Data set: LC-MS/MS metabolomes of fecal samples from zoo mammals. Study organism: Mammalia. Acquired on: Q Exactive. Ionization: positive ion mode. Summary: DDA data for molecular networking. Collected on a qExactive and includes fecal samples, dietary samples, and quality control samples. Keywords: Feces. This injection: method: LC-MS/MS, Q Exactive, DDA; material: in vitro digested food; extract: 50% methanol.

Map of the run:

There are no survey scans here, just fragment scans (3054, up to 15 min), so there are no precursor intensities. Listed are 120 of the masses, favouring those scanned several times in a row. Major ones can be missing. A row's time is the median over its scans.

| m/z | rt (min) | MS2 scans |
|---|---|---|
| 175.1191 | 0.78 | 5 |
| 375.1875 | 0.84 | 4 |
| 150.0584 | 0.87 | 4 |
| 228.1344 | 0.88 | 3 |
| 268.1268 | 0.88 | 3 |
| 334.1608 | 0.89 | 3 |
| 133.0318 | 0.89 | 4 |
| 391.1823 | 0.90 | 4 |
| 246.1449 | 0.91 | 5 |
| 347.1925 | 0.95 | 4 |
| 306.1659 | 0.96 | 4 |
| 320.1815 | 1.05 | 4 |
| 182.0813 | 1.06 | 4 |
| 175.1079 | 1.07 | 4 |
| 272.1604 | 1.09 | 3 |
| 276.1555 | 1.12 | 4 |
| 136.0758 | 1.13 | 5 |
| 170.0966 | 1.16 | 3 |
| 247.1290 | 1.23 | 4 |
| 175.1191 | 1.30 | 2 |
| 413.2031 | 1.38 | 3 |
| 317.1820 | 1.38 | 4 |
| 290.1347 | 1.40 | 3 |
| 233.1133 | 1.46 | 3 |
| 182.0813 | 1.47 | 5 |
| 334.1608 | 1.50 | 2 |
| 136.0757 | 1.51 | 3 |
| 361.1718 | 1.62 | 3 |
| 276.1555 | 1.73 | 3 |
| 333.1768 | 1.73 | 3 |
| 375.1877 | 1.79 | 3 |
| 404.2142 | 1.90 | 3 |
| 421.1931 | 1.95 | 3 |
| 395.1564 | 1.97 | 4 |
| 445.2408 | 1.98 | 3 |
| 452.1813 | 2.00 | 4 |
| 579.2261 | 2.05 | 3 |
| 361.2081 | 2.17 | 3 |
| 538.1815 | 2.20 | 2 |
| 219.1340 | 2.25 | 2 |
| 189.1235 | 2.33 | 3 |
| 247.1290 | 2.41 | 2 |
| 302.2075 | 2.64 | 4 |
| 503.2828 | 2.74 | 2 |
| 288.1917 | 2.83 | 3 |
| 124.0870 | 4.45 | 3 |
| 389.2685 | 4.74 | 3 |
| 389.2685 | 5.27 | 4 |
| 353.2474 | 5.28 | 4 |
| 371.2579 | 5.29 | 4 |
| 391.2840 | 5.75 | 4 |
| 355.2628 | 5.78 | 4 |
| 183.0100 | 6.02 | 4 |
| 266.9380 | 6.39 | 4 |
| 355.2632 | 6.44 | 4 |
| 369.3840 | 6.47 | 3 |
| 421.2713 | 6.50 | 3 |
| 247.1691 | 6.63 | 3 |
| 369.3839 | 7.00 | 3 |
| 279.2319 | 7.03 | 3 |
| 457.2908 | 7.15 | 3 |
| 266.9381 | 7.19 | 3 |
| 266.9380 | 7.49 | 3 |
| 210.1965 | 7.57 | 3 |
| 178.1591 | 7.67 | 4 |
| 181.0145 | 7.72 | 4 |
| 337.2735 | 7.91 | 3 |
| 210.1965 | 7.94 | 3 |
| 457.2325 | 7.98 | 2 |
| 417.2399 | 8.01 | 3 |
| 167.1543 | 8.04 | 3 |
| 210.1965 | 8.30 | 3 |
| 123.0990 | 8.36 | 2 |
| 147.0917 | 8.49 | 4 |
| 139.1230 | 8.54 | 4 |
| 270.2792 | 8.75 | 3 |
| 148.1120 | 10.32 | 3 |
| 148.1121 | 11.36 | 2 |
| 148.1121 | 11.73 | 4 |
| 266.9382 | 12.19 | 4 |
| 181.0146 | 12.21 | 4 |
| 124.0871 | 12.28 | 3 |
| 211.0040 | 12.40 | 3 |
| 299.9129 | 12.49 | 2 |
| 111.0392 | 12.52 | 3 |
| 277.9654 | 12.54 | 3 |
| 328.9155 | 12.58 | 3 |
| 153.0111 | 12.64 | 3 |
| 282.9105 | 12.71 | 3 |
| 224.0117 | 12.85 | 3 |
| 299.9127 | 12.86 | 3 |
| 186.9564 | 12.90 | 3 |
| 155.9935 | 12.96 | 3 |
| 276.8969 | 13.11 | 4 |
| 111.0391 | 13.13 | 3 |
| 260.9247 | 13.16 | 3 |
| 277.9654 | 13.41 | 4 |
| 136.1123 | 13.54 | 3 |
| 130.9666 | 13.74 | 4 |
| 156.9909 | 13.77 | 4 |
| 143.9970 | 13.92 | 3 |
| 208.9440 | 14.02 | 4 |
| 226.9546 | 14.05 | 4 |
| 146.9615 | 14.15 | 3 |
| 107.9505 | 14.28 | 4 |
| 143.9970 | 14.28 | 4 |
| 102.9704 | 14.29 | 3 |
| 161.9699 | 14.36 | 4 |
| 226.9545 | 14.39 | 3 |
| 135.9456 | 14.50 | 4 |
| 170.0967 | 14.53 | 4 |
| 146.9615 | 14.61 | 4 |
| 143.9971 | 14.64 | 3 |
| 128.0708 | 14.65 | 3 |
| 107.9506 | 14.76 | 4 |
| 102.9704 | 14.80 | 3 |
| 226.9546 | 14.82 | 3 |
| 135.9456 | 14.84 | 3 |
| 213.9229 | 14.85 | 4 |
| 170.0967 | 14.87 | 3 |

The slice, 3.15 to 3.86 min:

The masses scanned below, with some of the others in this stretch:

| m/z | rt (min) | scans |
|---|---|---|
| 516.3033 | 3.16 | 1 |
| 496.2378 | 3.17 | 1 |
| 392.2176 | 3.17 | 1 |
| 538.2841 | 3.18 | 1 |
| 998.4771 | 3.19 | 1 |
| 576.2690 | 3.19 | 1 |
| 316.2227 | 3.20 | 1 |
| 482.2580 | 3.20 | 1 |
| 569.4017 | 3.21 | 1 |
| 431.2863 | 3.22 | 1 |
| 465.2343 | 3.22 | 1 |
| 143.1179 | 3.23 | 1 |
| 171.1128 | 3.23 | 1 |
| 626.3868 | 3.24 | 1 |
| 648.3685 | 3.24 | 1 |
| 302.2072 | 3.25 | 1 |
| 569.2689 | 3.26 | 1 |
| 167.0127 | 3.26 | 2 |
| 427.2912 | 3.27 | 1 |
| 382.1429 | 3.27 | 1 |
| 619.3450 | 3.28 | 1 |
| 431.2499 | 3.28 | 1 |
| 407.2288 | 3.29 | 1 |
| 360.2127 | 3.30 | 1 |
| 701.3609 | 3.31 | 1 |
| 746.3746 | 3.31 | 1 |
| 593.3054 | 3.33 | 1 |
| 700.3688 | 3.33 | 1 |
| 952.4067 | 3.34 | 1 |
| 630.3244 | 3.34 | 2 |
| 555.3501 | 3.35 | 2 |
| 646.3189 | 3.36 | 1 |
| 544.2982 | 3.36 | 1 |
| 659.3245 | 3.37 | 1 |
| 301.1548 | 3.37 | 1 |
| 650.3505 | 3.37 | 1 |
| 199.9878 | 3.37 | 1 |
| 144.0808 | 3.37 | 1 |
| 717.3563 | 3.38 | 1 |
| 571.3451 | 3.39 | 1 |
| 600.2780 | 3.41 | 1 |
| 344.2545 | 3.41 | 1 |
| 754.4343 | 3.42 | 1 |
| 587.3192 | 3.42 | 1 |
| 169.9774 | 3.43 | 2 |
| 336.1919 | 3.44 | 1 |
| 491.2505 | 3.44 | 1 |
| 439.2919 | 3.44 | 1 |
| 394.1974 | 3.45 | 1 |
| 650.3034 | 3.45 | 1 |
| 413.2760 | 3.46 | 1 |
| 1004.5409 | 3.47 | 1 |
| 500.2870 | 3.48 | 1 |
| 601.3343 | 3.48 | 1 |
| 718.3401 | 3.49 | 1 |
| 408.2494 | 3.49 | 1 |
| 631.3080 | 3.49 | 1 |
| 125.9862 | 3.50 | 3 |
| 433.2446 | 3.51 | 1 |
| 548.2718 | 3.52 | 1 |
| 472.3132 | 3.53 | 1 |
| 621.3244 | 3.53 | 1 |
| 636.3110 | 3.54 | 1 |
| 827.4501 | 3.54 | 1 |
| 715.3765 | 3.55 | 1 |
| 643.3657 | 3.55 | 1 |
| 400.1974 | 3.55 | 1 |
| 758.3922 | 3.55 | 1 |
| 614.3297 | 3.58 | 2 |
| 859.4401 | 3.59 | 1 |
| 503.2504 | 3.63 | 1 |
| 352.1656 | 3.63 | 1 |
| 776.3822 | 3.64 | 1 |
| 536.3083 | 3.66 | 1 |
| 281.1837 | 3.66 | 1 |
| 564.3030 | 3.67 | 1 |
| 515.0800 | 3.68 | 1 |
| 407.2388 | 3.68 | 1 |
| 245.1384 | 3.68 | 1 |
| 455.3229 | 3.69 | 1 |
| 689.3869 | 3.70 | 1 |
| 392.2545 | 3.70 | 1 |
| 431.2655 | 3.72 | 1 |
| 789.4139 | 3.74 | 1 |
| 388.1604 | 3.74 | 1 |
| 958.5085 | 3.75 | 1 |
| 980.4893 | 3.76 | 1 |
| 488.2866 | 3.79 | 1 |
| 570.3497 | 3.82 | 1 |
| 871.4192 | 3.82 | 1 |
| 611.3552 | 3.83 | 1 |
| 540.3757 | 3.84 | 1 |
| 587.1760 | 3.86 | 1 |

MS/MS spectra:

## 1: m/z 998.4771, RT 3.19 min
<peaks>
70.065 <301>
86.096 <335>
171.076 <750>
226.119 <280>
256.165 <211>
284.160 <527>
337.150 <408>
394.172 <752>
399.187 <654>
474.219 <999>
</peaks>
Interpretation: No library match. No confident formula. Low-mass fragments fit 171.076 C7H11N2O3+, 86.096 C5H12N+, 70.065 C4H8N+.

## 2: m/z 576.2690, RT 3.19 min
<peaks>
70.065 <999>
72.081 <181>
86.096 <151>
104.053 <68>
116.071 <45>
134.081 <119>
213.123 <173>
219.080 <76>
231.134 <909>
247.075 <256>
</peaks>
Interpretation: Ion formula probably C24H42N5O9S+. Confidence 0.86.
Peaks:
  231.134 C10H19N2O4+
  213.123 C10H17N2O3+
  134.081 C5H12NO3+
  116.071 C5H10NO2+
  104.053 C4H10NS+
  86.096 C5H12N+
  72.081 C4H10N+
  70.065 C4H8N+

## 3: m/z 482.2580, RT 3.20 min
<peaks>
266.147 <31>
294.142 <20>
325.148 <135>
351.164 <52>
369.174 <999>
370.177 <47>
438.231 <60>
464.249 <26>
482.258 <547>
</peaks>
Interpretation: Ion C20H37N5NaO7+, likely [M+Na]+ of C20H37N5O7; structure open. Confidence 0.99.
Peaks:
  482.258 precursor
  438.231 C18H33N5NaO6+ (C2H4O lost)
  369.174 C14H26N4NaO6+
  351.164 C14H24N4NaO5+
  325.148 C12H22N4NaO5+

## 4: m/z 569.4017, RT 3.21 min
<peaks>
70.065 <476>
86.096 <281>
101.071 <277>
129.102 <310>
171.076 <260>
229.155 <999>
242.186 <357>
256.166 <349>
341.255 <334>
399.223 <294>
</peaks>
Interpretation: Ion C28H53N6O6+, likely [M+H]+ of C28H52N6O6; structure open. Confidence 0.99.
Peaks:
  399.223 C18H31N4O6+
  341.255 C17H33N4O3+
  256.166 C12H22N3O3+
  242.186 C12H24N3O2+
  229.155 C11H21N2O3+
  171.076 C7H11N2O3+
  129.102 C6H13N2O+
  101.071 C4H9N2O+
  86.096 C5H12N+
  70.065 C4H8N+

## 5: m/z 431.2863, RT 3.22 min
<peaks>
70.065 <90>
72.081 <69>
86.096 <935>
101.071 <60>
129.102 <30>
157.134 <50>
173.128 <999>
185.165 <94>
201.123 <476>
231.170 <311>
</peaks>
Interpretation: Ion C20H39N4O6+, likely [M+H]+ of C20H38N4O6; structure open. Confidence 0.99.
Peaks:
  231.170 C11H23N2O3+
  201.123 C9H17N2O3+
  185.165 C10H21N2O+
  173.128 C8H17N2O2+
  157.134 C8H17N2O+
  101.071 C4H9N2O+
  86.096 C5H12N+
  72.081 C4H10N+
  70.065 C4H8N+

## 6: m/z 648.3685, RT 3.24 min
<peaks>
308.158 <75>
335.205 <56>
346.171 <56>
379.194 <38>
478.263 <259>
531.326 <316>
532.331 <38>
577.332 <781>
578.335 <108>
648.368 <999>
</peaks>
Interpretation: Ion C29H51N7NaO8+, likely [M+Na]+ of C29H51N7O8; structure open. Confidence 0.86. Likely class: Polypeptides.
Peaks:
  648.368 precursor
  577.332 C26H46N6NaO7+ (C3H5NO lost)
  531.326 C25H44N6NaO5+
  335.205 C15H28N4NaO3+
  308.158 C13H23N3NaO4+

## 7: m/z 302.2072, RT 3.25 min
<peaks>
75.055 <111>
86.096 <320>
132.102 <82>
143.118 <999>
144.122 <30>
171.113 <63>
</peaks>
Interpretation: Ion C14H28N3O4+, likely [M+H]+ of C14H27N3O4; structure open. Confidence 0.99.
Peaks:
  171.113 C8H15N2O2+
  143.118 C7H15N2O+
  132.102 C6H14NO2+
  86.096 C5H12N+
  75.055 C2H7N2O+
Structure candidates for C14H27N3O4 [M+H]+, most likely first:
  17% Gly-Ile-Ile, CCC(C)C(NC(=O)C(NC(=O)CN)C(C)CC)C(=O)O
  5% Gly-Leu-Ile, CCC(C)C(NC(=O)C(CC(C)C)NC(=O)CN)C(=O)O
  4% Gly-Ile-Leu, CCC(C)C(NC(=O)CN)C(=O)NC(CC(C)C)C(=O)O
  74% other

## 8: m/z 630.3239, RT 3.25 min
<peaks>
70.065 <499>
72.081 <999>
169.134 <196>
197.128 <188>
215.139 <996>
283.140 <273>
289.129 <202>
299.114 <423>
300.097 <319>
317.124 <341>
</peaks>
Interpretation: Ion C30H44N7O8+, likely [M+H]+ of C30H43N7O8; structure open. Confidence 0.84. Likely class: Polypeptides. A better scan would help confirm this.
Peaks:
  300.097 C15H14N3O4+
  299.114 C15H15N4O3+
  283.140 C12H19N4O4+
  215.139 C10H19N2O3+
  197.128 C10H17N2O2+
  169.134 C9H17N2O+
  72.081 C4H10N+
  70.065 C4H8N+

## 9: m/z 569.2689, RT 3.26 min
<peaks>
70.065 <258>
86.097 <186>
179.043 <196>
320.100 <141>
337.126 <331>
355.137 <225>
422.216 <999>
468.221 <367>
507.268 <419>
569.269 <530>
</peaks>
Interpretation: Ion C26H38N6NaO7+, likely [M+Na]+ of C26H38N6O7; structure open. Confidence 0.98. Likely class: Polypeptides.
Peaks:
  569.269 precursor
  507.268 C25H36N6NaO4+ (CH2O3 lost)
  468.221 C22H31N5NaO5+
  355.137 C16H20N4NaO4+
  320.100 C16H15N3NaO3+
  179.043 C6H8N2NaO3+
  86.097 C5H12N+
  70.065 C4H8N+
Structure candidates for C26H38N6O7 [M+Na]+, most likely first:
  13% CCC(C)C(NC(=O)C(CCC(N)=O)NC(=O)C(N)Cc1c[nH]c2ccccc12)C(=O)NC(C(=O)O)C(C)O (in silico)
  5% CC(C)CC(NC(=O)C(CCC(N)=O)NC(=O)C(N)Cc1c[nH]c2ccccc12)C(=O)NC(C(=O)O)C(C)O (in silico)
  82% other

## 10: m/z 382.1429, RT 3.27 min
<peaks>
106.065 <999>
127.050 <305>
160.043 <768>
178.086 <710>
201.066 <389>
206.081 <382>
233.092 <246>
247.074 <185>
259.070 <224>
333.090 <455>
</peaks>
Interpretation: Ion C17H24N3O5S+, likely [M+H]+ of C17H23N3O5S; structure open. Confidence 0.81. Likely class: Carboxylic acids and derivatives.
Peaks:
  333.090 C16H17N2O4S+
  247.074 C9H15N2O4S+
  233.092 C12H13N2O3+
  206.081 C11H12NO3+
  201.066 C11H9N2O2+
  178.086 C10H12NO2+
  160.043 C6H10NO2S+
  127.050 C5H7N2O2+
  106.065 C7H8N+
Structure candidates for C17H23N3O5S [M+H]+, most likely first:
  14% COC(=O)C(NC(=O)C(N)c1ccccc1)C1NC(C(=O)O)C(C)(C)S1 (in silico)
  86% other

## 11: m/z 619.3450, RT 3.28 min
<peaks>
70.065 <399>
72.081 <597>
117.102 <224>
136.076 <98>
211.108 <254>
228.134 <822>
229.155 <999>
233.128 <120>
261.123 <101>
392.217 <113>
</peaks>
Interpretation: Tentatively CCC(C)C(NC(=O)C(Cc1ccc(O)cc1)NC(=O)C(CCC(N)=O)NC(=O)C1CCCN1C(=O)C(N)C(C)C)C(=O)O or a related isomer (C30H46N6O8, [M+H]+). Confidence 0.52. Likely class: Polypeptides.
Peaks:
  392.217 C20H30N3O5+
  261.123 C14H17N2O3+
  233.128 C13H17N2O2+
  229.155 C11H21N2O3+
  228.134 C10H18N3O3+
  211.108 C10H15N2O3+
  136.076 C8H10NO+
  117.102 C5H13N2O+
  72.081 C4H10N+
  70.065 C4H8N+

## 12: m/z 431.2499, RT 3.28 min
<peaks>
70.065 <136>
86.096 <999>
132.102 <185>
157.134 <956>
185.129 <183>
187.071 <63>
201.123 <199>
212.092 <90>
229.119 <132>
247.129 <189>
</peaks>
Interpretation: Ion C19H35N4O7+, likely [M+H]+ of C19H34N4O7; structure open. Confidence 0.97. Likely class: Polypeptides.
Peaks:
  247.129 C10H19N2O5+
  229.119 C10H17N2O4+
  212.092 C10H14NO4+
  201.123 C9H17N2O3+
  187.071 C7H11N2O4+
  185.129 C9H17N2O2+
  157.134 C8H17N2O+
  132.102 C6H14NO2+
  86.096 C5H12N+
  70.065 C4H8N+

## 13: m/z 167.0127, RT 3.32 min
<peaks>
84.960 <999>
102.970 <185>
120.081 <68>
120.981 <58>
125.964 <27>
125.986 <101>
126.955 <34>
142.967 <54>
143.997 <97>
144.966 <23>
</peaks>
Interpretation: Reads as inorganic or metal-containing ion. Confidence 0.80.

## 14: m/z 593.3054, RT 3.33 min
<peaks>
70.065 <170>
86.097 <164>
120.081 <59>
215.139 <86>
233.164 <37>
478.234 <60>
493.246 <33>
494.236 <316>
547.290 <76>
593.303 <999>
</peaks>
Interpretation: Ion C26H46KN6O7+, likely [M+K]+ of C26H46N6O7; structure open. Another ion of the same compound would help confirm this. Confidence 0.82.
Peaks:
  593.303 precursor
  494.236 C21H37KN5O6+ (C5H9NO lost)
  493.246 C25H36KN5O3+•
  233.164 C14H21N2O+
  215.139 C10H19N2O3+
  120.081 C8H10N+
  86.097 C5H12N+
  70.065 C4H8N+

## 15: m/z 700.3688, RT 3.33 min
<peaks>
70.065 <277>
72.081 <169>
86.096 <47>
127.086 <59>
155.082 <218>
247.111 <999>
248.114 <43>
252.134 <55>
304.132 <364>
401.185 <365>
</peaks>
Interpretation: Ion C31H54N7O9S+, likely [M+H]+ of C31H53N7O9S; structure open. Confidence 0.74.
Peaks:
  252.134 C12H18N3O3+
  155.082 C7H11N2O2+
  127.086 C6H11N2O+
  86.096 C5H12N+
  72.081 C4H10N+
  70.065 C4H8N+
Structure candidates for C31H53N7O9S [M+H]+, most likely first:
  16% CSCCC(NC(=O)C1CCCN1C(=O)CNC(=O)C1CCCN1C(=O)C(NC(=O)C(NC(=O)C(N)C(C)C)C(C)O)C(C)C)C(=O)O (in silico)
  84% other

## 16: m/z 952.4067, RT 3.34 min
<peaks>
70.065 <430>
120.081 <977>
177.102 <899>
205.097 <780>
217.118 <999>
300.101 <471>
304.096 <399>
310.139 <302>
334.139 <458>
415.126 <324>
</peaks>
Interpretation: Ion formula probably C41H62N9O15S+. Confidence 0.56.
Peaks:
  217.118 C9H17N2O4+
  177.102 C10H13N2O+
  120.081 C8H10N+
  70.065 C4H8N+

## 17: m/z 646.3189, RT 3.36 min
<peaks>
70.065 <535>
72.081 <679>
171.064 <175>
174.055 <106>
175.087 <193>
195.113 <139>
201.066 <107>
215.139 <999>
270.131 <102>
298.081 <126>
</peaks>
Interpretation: Ion formula probably C30H44N7O9+. Confidence 0.69.
Peaks:
  298.081 C15H12N3O4+
  270.131 C9H16N7O3+
  215.139 C10H19N2O3+
  201.066 C11H9N2O2+
  195.113 C10H15N2O2+
  175.087 C10H11N2O+
  174.055 C10H8NO2+
  171.064 C6H9N3O3+•
  72.081 C4H10N+
  70.065 C4H8N+

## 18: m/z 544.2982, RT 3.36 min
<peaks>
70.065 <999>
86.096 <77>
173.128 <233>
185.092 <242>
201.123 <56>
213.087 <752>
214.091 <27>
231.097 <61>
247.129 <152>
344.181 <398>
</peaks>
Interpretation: Ion C24H42N5O9+, likely [M+H]+ of C24H41N5O9; structure open. Confidence 1.00.
Peaks:
  344.181 C15H26N3O6+
  247.129 C10H19N2O5+
  231.097 C9H15N2O5+
  213.087 C9H13N2O4+
  201.123 C9H17N2O3+
  185.092 C8H13N2O3+
  173.128 C8H17N2O2+
  86.096 C5H12N+
  70.065 C4H8N+

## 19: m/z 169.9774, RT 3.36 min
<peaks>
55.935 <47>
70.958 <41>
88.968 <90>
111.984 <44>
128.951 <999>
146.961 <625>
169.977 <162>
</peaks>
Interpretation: Reads as inorganic or metal-containing ion. Confidence 0.80.

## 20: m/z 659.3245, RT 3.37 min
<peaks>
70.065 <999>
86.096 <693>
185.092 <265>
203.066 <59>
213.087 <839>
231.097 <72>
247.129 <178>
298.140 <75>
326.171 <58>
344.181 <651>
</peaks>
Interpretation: The ion is C28H47N6O12+. Confidence 1.00.
Peaks:
  344.181 C15H26N3O6+
  326.171 C15H24N3O5+
  298.140 C13H20N3O5+
  247.129 C10H19N2O5+
  231.097 C9H15N2O5+
  213.087 C9H13N2O4+
  203.066 C7H11N2O5+
  185.092 C8H13N2O3+
  86.096 C5H12N+
  70.065 C4H8N+

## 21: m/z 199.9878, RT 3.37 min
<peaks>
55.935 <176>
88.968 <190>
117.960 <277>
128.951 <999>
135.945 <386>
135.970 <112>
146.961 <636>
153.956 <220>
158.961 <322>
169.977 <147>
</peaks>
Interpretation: Reads as inorganic or metal-containing ion. Confidence 0.80.

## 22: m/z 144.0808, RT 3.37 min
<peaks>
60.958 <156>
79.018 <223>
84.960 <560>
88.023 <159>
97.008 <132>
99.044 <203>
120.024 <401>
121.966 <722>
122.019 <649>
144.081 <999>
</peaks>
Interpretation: Ion formula probably C10H10N+. This spectrum alone may not be enough to confirm it. Much of the strong signal is not assigned to this ion.

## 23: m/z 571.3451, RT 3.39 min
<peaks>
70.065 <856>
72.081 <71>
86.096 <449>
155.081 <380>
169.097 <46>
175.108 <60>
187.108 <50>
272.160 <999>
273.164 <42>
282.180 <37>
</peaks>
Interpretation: The ion is C26H47N6O8+. Another ion of the same compound would help confirm this. Confidence 0.91.
Peaks:
  272.160 C12H22N3O4+
  187.108 C8H15N2O3+
  175.108 C7H15N2O3+
  169.097 C8H13N2O2+
  155.081 C7H11N2O2+
  86.096 C5H12N+
  72.081 C4H10N+
  70.065 C4H8N+

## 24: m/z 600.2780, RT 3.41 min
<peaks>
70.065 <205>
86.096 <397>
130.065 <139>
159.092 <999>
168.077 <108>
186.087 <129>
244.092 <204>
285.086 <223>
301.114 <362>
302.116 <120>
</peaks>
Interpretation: The ion is C28H38N7O8+. Confidence 0.99. Likely class: Carboxylic acids and derivatives.
Peaks:
  301.114 C11H17N4O6+
  285.086 C15H13N2O4+
  244.092 C9H14N3O5+
  186.087 C7H12N3O3+
  168.077 C7H10N3O2+
  159.092 C10H11N2+
  130.065 C9H8N+
  86.096 C5H12N+
  70.065 C4H8N+

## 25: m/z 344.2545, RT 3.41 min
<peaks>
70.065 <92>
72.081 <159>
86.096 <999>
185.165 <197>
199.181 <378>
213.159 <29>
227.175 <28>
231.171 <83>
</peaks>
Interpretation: Tentatively Val-Leu-Ile, CCC(C)C(NC(=O)C(CC(C)C)NC(=O)C(N)C(C)C)C(=O)O or a related isomer (C17H33N3O4, [M+H]+). Confidence 0.51. Likely class: Polypeptides.
Peaks:
  231.171 C11H23N2O3+
  199.181 C11H23N2O+
  185.165 C10H21N2O+
  86.096 C5H12N+
  72.081 C4H10N+
  70.065 C4H8N+

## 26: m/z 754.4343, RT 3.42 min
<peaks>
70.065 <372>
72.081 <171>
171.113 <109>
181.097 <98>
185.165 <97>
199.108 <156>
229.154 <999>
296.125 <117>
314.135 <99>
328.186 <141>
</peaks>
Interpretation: The ion is C35H60N7O11+. Confidence 0.97.
Peaks:
  314.135 C13H20N3O6+
  229.154 C11H21N2O3+
  199.108 C9H15N2O3+
  185.165 C10H21N2O+
  181.097 C9H13N2O2+
  171.113 C8H15N2O2+
  72.081 C4H10N+
  70.065 C4H8N+

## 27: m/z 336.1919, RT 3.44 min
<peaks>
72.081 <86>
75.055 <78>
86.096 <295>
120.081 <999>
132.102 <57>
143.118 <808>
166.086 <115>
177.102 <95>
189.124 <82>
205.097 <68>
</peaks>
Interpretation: Tentatively Gly-Leu-Phe, CC(C)CC(NC(=O)CN)C(=O)NC(Cc1ccccc1)C(=O)O or a related isomer (C17H25N3O4, [M+H]+). Confidence 0.52.
Peaks:
  205.097 C11H13N2O2+
  189.124 C8H17N2O3+
  177.102 C10H13N2O+
  166.086 C9H12NO2+
  143.118 C7H15N2O+
  132.102 C6H14NO2+
  120.081 C8H10N+
  86.096 C5H12N+
  75.055 C2H7N2O+
  72.081 C4H10N+
Structure candidates for C17H25N3O4 [M+H]+, most likely first:
  29% Gly-Leu-Phe, CC(C)CC(NC(=O)CN)C(=O)NC(Cc1ccccc1)C(=O)O
  5% Gly-Phe-Leu, CC(C)CC(NC(=O)C(Cc1ccccc1)NC(=O)CN)C(=O)O
  5% Gly-Phe-Ile, CCC(C)C(NC(=O)C(Cc1ccccc1)NC(=O)CN)C(=O)O
  5% Gly-Ile-Phe, CCC(C)C(NC(=O)CN)C(=O)NC(Cc1ccccc1)C(=O)O
  56% other

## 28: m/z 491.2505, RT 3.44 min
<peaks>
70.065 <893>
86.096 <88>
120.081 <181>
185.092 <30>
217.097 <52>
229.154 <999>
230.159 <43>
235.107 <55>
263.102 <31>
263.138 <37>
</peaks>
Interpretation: The ion is C24H35N4O7+. Confidence 1.00.
Peaks:
  235.107 C12H15N2O3+
  229.154 C11H21N2O3+
  217.097 C12H13N2O2+
  120.081 C8H10N+
  86.096 C5H12N+
  70.065 C4H8N+

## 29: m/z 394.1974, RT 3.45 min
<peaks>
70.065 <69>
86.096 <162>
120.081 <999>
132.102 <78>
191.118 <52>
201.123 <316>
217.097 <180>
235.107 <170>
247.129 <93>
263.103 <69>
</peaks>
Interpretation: Ion C19H28N3O6+, likely [M+H]+ of C19H27N3O6; structure open. Confidence 1.00. Likely class: Polypeptides.
Peaks:
  263.103 C13H15N2O4+
  247.129 C10H19N2O5+
  235.107 C12H15N2O3+
  217.097 C12H13N2O2+
  201.123 C9H17N2O3+
  191.118 C11H15N2O+
  132.102 C6H14NO2+
  120.081 C8H10N+
  86.096 C5H12N+
  70.065 C4H8N+
Structure candidates for C19H27N3O6 [M+H]+, most likely first:
  19% Phe-Asp-Ile, CCC(C)C(NC(=O)C(CC(=O)O)NC(=O)C(N)Cc1ccccc1)C(=O)O
  13% Phe-Asp-Leu, CC(C)CC(NC(=O)C(CC(=O)O)NC(=O)C(N)Cc1ccccc1)C(=O)O
  68% other

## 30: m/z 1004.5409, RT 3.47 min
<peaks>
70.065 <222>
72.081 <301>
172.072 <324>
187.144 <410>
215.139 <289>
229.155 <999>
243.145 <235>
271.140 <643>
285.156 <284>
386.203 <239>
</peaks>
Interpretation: Ion formula probably C46H74N11O14+. Confidence 0.82. Likely class: Polypeptides.
Peaks:
  285.156 C12H21N4O4+
  271.140 C11H19N4O4+
  243.145 C10H19N4O3+
  229.155 C11H21N2O3+
  215.139 C10H19N2O3+
  187.144 C9H19N2O2+
  172.072 C6H10N3O3+
  72.081 C4H10N+
  70.065 C4H8N+

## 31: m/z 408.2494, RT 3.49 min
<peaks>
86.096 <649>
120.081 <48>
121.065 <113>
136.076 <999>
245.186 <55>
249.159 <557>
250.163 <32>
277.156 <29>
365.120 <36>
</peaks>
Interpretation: Tentatively Tyr-Leu-Ile, CCC(C)C(NC(=O)C(CC(C)C)NC(=O)C(N)Cc1ccc(O)cc1)C(=O)O or a related isomer (C21H33N3O5, [M+H]+). Confidence 0.52.
Peaks:
  249.159 C14H21N2O2+
  245.186 C12H25N2O3+
  136.076 C8H10NO+
  121.065 C8H9O+
  120.081 C8H10N+
  86.096 C5H12N+
Structure candidates for C21H33N3O5 [M+H]+, most likely first:
  4% Tyr-Leu-Leu, CC(C)CC(NC(=O)C(CC(C)C)NC(=O)C(N)Cc1ccc(O)cc1)C(=O)O
  4% Tyr-Leu-Ile, CCC(C)C(NC(=O)C(CC(C)C)NC(=O)C(N)Cc1ccc(O)cc1)C(=O)O
  3% Neurotensin 11-13, CCC(C)C(NC(=O)C(N)Cc1ccc(O)cc1)C(=O)NC(CC(C)C)C(=O)O
  3% Leu-Tyr-Ile, CCC(C)C(NC(=O)C(Cc1ccc(O)cc1)NC(=O)C(N)CC(C)C)C(=O)O
  86% other

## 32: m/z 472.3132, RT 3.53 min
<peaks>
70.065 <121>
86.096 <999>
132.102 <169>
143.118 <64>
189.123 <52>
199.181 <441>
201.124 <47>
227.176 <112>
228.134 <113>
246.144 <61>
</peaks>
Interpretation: Tentatively CC(C)CC(N)C(=O)NCC(=O)NCC(=O)NC(CC(C)C)C(=O)NC(CC(C)C)C(=O)O or a related isomer (C22H41N5O6, [M+H]+). Confidence 0.52. Likely class: Polypeptides.
Peaks:
  246.144 C10H20N3O4+
  228.134 C10H18N3O3+
  227.176 C12H23N2O2+
  201.124 C9H17N2O3+
  199.181 C11H23N2O+
  189.123 C8H17N2O3+
  143.118 C7H15N2O+
  132.102 C6H14NO2+
  86.096 C5H12N+
  70.065 C4H8N+

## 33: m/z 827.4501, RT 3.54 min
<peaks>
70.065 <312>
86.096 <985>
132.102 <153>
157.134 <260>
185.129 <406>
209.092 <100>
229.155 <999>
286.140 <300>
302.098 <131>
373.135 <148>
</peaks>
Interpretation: Ion formula probably C37H63N8O13+. Confidence 0.56.
Peaks:
  302.098 C11H16N3O7+
  286.140 C12H20N3O5+
  229.155 C11H21N2O3+
  209.092 C10H13N2O3+
  185.129 C9H17N2O2+
  157.134 C8H17N2O+
  132.102 C6H14NO2+
  86.096 C5H12N+
  70.065 C4H8N+

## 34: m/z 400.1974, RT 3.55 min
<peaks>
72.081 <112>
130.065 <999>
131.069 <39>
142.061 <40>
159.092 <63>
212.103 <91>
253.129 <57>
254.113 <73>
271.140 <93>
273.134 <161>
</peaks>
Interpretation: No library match. Formula candidates: C20H26N5O4+ 0.67. The first would be C20H25N5O4 as [M+H]+. Assuming C20H26N5O4+: fragments: 273.134 C14H17N4O2+, 271.140 C11H19N4O4+, 254.113 C11H16N3O4+, 253.129 C11H17N4O3+, 212.103 C9H14N3O3+, 159.092 C10H11N2+, 130.065 C9H8N+, 72.081 C4H10N+.

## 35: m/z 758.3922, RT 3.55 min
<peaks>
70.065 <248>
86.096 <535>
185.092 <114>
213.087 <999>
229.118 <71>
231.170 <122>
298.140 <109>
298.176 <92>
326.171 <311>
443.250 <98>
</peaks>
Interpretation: Ion C33H56N7O13+, likely [M+H]+ of C33H55N7O13; structure open. Confidence 0.77.
Peaks:
  326.171 C15H24N3O5+
  298.176 C14H24N3O4+
  298.140 C13H20N3O5+
  231.170 C11H23N2O3+
  229.118 C10H17N2O4+
  213.087 C9H13N2O4+
  185.092 C8H13N2O3+
  86.096 C5H12N+
  70.065 C4H8N+

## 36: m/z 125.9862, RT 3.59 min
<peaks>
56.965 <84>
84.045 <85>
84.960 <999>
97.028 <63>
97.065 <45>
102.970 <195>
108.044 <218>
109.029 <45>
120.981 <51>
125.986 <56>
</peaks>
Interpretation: Likely calcium adduct ion: CaC3H4NO2+. Confidence 0.65.

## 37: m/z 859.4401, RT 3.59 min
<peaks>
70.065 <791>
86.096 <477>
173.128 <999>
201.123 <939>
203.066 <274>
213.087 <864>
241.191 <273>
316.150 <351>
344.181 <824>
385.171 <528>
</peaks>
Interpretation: Ion C37H63N8O15+, likely [M+H]+ of C37H62N8O15; structure open. Confidence 0.87.
Peaks:
  344.181 C15H26N3O6+
  316.150 C13H22N3O6+
  241.191 C13H25N2O2+
  213.087 C9H13N2O4+
  203.066 C7H11N2O5+
  201.123 C9H17N2O3+
  173.128 C8H17N2O2+
  86.096 C5H12N+
  70.065 C4H8N+

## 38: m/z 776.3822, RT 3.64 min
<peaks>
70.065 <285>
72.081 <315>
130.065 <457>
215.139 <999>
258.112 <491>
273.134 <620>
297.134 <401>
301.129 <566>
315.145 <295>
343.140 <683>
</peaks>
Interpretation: Ion formula probably C36H54N7O12+. Confidence 0.52.
Peaks:
  343.140 C17H19N4O4+
  315.145 C16H19N4O3+
  301.129 C15H17N4O3+
  297.134 C16H17N4O2+
  273.134 C14H17N4O2+
  258.112 C15H16NO3+
  215.139 C10H19N2O3+
  130.065 C9H8N+
  72.081 C4H10N+
  70.065 C4H8N+

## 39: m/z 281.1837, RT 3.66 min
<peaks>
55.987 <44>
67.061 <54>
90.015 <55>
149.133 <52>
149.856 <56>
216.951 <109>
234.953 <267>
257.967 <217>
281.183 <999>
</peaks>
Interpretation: The ion is C13H26N2NaO3+. Another ion of the same compound would help confirm this.

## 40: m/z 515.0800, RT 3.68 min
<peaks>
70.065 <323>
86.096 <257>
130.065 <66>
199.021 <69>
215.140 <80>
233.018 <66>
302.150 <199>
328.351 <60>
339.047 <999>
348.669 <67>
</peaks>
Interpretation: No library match. No confident formula. Neutral losses: C6H8O6 to 339.047. Low-mass fragments fit 86.096 C5H12N+, 70.065 C4H8N+.

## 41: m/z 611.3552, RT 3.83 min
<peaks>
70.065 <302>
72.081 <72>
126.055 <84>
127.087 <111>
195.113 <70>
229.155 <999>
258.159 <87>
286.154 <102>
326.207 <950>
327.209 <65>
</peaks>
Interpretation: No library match. Formula candidates: C32H47N6O6+ 0.14. Low-mass fragments fit 127.087 C6H11N2O+, 126.055 C6H8NO2+, 72.081 C4H10N+, 70.065 C4H8N+.

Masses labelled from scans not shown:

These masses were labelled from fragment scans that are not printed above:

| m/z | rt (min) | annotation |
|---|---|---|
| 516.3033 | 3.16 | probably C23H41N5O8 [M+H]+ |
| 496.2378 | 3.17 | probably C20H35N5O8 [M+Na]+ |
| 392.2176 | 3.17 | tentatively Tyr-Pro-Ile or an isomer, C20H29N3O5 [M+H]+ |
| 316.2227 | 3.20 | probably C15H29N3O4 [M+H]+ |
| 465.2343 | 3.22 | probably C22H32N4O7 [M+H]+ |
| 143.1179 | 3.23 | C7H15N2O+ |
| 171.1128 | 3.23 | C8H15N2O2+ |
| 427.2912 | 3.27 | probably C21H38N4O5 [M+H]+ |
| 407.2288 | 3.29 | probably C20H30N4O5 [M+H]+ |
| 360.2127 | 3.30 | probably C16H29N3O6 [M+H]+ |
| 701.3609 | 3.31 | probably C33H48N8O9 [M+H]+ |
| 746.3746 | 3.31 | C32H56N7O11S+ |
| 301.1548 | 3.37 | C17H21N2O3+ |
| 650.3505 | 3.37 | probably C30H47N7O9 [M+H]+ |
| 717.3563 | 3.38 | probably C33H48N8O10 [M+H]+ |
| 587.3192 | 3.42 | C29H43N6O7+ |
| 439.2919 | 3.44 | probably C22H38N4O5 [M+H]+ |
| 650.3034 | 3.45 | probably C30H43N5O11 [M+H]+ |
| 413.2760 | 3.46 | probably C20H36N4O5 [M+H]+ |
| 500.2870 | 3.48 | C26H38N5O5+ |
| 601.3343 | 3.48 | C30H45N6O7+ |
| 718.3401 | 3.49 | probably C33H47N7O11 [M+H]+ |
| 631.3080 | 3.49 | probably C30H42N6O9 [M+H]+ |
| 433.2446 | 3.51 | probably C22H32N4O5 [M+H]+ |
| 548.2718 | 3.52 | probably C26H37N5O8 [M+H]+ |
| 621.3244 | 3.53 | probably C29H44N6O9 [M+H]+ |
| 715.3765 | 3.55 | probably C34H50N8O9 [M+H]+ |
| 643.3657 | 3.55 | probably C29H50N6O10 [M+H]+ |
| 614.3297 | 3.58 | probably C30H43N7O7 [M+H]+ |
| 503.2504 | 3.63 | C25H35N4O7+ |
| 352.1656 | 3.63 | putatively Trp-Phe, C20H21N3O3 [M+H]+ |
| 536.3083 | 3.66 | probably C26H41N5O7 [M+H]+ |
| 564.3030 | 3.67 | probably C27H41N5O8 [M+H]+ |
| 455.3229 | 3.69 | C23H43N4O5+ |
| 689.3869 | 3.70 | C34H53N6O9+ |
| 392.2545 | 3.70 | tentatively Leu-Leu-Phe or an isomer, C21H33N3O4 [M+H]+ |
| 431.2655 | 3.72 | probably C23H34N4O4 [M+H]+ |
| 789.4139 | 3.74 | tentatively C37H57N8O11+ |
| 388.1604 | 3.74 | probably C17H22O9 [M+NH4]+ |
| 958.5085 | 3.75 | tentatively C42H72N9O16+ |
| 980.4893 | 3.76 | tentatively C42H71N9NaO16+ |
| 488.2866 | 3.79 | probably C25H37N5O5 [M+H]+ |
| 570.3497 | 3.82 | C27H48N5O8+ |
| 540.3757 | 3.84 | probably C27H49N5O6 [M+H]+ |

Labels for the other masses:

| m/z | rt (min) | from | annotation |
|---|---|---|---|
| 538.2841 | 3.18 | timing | probably [M+Na]+ of the molecule that gives 516.3033 (C23H41N5O8) |
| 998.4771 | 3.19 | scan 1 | no label |
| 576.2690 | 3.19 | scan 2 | tentatively C24H42N5O9S+ |
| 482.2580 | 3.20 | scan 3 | probably C20H37N5O7 [M+Na]+ |
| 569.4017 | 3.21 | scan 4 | probably C28H52N6O6 [M+H]+ |
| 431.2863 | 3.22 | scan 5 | probably C20H38N4O6 [M+H]+ |
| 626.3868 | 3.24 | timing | probably [M+H]+ of the molecule that gives 648.3685 (C29H51N7O8) |
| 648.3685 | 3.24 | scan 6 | probably C29H51N7O8 [M+Na]+ |
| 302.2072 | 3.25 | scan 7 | probably C14H27N3O4 [M+H]+ |
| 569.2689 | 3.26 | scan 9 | probably C26H38N6O7 [M+Na]+ |
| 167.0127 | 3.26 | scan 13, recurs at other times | probably an inorganic or metal-containing ion (perhaps background, or a peak's tail) |
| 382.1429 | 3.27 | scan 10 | probably C17H23N3O5S [M+H]+ |
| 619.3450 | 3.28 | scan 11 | tentatively CCC(C)C(NC(=O)C(Cc1ccc(O)cc1)NC(=O)C(CCC(N)=O)NC(=O)C1CCCN1C(=O)C(N)C(C)C)C(=O)O or an isomer, C30H46N6O8 [M+H]+ |
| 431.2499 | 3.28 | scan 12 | probably C19H34N4O7 [M+H]+ |
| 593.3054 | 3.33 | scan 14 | probably C26H46N6O7 [M+K]+ |
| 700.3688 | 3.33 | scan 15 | probably C31H53N7O9S [M+H]+ |
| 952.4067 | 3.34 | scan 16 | tentatively C41H62N9O15S+ |
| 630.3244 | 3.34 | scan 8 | probably C30H43N7O8 [M+H]+ |
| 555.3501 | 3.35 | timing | probably [M+H]+ of the molecule that gives 593.3054 (C26H46N6O7) |
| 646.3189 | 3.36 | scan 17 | tentatively C30H44N7O9+ |
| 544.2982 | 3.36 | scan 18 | probably C24H41N5O9 [M+H]+ |
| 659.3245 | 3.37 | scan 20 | C28H47N6O12+ |
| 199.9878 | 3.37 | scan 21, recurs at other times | probably an inorganic or metal-containing ion (perhaps background, or a peak's tail) |
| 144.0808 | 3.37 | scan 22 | tentatively C10H10N+ (the spectrum may be mixed) |
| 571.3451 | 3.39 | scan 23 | probably C26H47N6O8+ |
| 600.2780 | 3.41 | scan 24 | C28H38N7O8+ |
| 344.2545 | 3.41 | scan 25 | tentatively Val-Leu-Ile or an isomer, C17H33N3O4 [M+H]+ |
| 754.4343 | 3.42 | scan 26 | C35H60N7O11+ |
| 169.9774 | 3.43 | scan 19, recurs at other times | probably an inorganic or metal-containing ion (perhaps background, or a peak's tail) |
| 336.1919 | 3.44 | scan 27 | tentatively Gly-Leu-Phe or an isomer, C17H25N3O4 [M+H]+ |
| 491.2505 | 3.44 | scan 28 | C24H35N4O7+ |
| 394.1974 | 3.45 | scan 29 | probably C19H27N3O6 [M+H]+ |
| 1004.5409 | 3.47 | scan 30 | tentatively C46H74N11O14+ |
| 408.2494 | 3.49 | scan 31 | tentatively Tyr-Leu-Ile or an isomer, C21H33N3O5 [M+H]+ |
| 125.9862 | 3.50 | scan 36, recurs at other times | probably a calcium adduct ion (perhaps background, or a peak's tail) |
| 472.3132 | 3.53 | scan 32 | tentatively CC(C)CC(N)C(=O)NCC(=O)NCC(=O)NC(CC(C)C)C(=O)NC(CC(C)C)C(=O)O or an isomer, C22H41N5O6 [M+H]+ |
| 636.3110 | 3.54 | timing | probably [M+Na]+ of the molecule that gives 614.3297 (C30H43N7O7) |
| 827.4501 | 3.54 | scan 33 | tentatively C37H63N8O13+ |
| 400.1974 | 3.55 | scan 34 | no label |
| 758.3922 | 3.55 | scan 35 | probably C33H55N7O13 [M+H]+ |
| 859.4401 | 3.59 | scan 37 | probably C37H62N8O15 [M+H]+ |
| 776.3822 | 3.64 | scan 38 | tentatively C36H54N7O12+ |
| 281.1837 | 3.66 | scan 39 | probably C13H26N2NaO3+ |
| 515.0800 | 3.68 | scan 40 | no label |
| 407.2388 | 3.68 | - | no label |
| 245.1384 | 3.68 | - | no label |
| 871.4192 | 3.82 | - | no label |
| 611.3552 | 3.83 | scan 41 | no label |
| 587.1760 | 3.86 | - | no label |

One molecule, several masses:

- At 3.16 min, 2 masses probably come from one molecule, C23H41N5O8: 516.3033 [M+H]+ and 538.2841 [M+Na]+.
- At 3.24 min, 2 masses probably come from one molecule, C29H51N7O8: 648.3685 [M+Na]+ and 626.3868 [M+H]+.
- At 3.33 min, 2 masses probably come from one molecule, C26H46N6O7: 593.3054 [M+K]+ and 555.3501 [M+H]+.
- At 3.58 min, 2 masses probably come from one molecule, C30H43N7O7: 614.3297 [M+H]+ and 636.3110 [M+Na]+.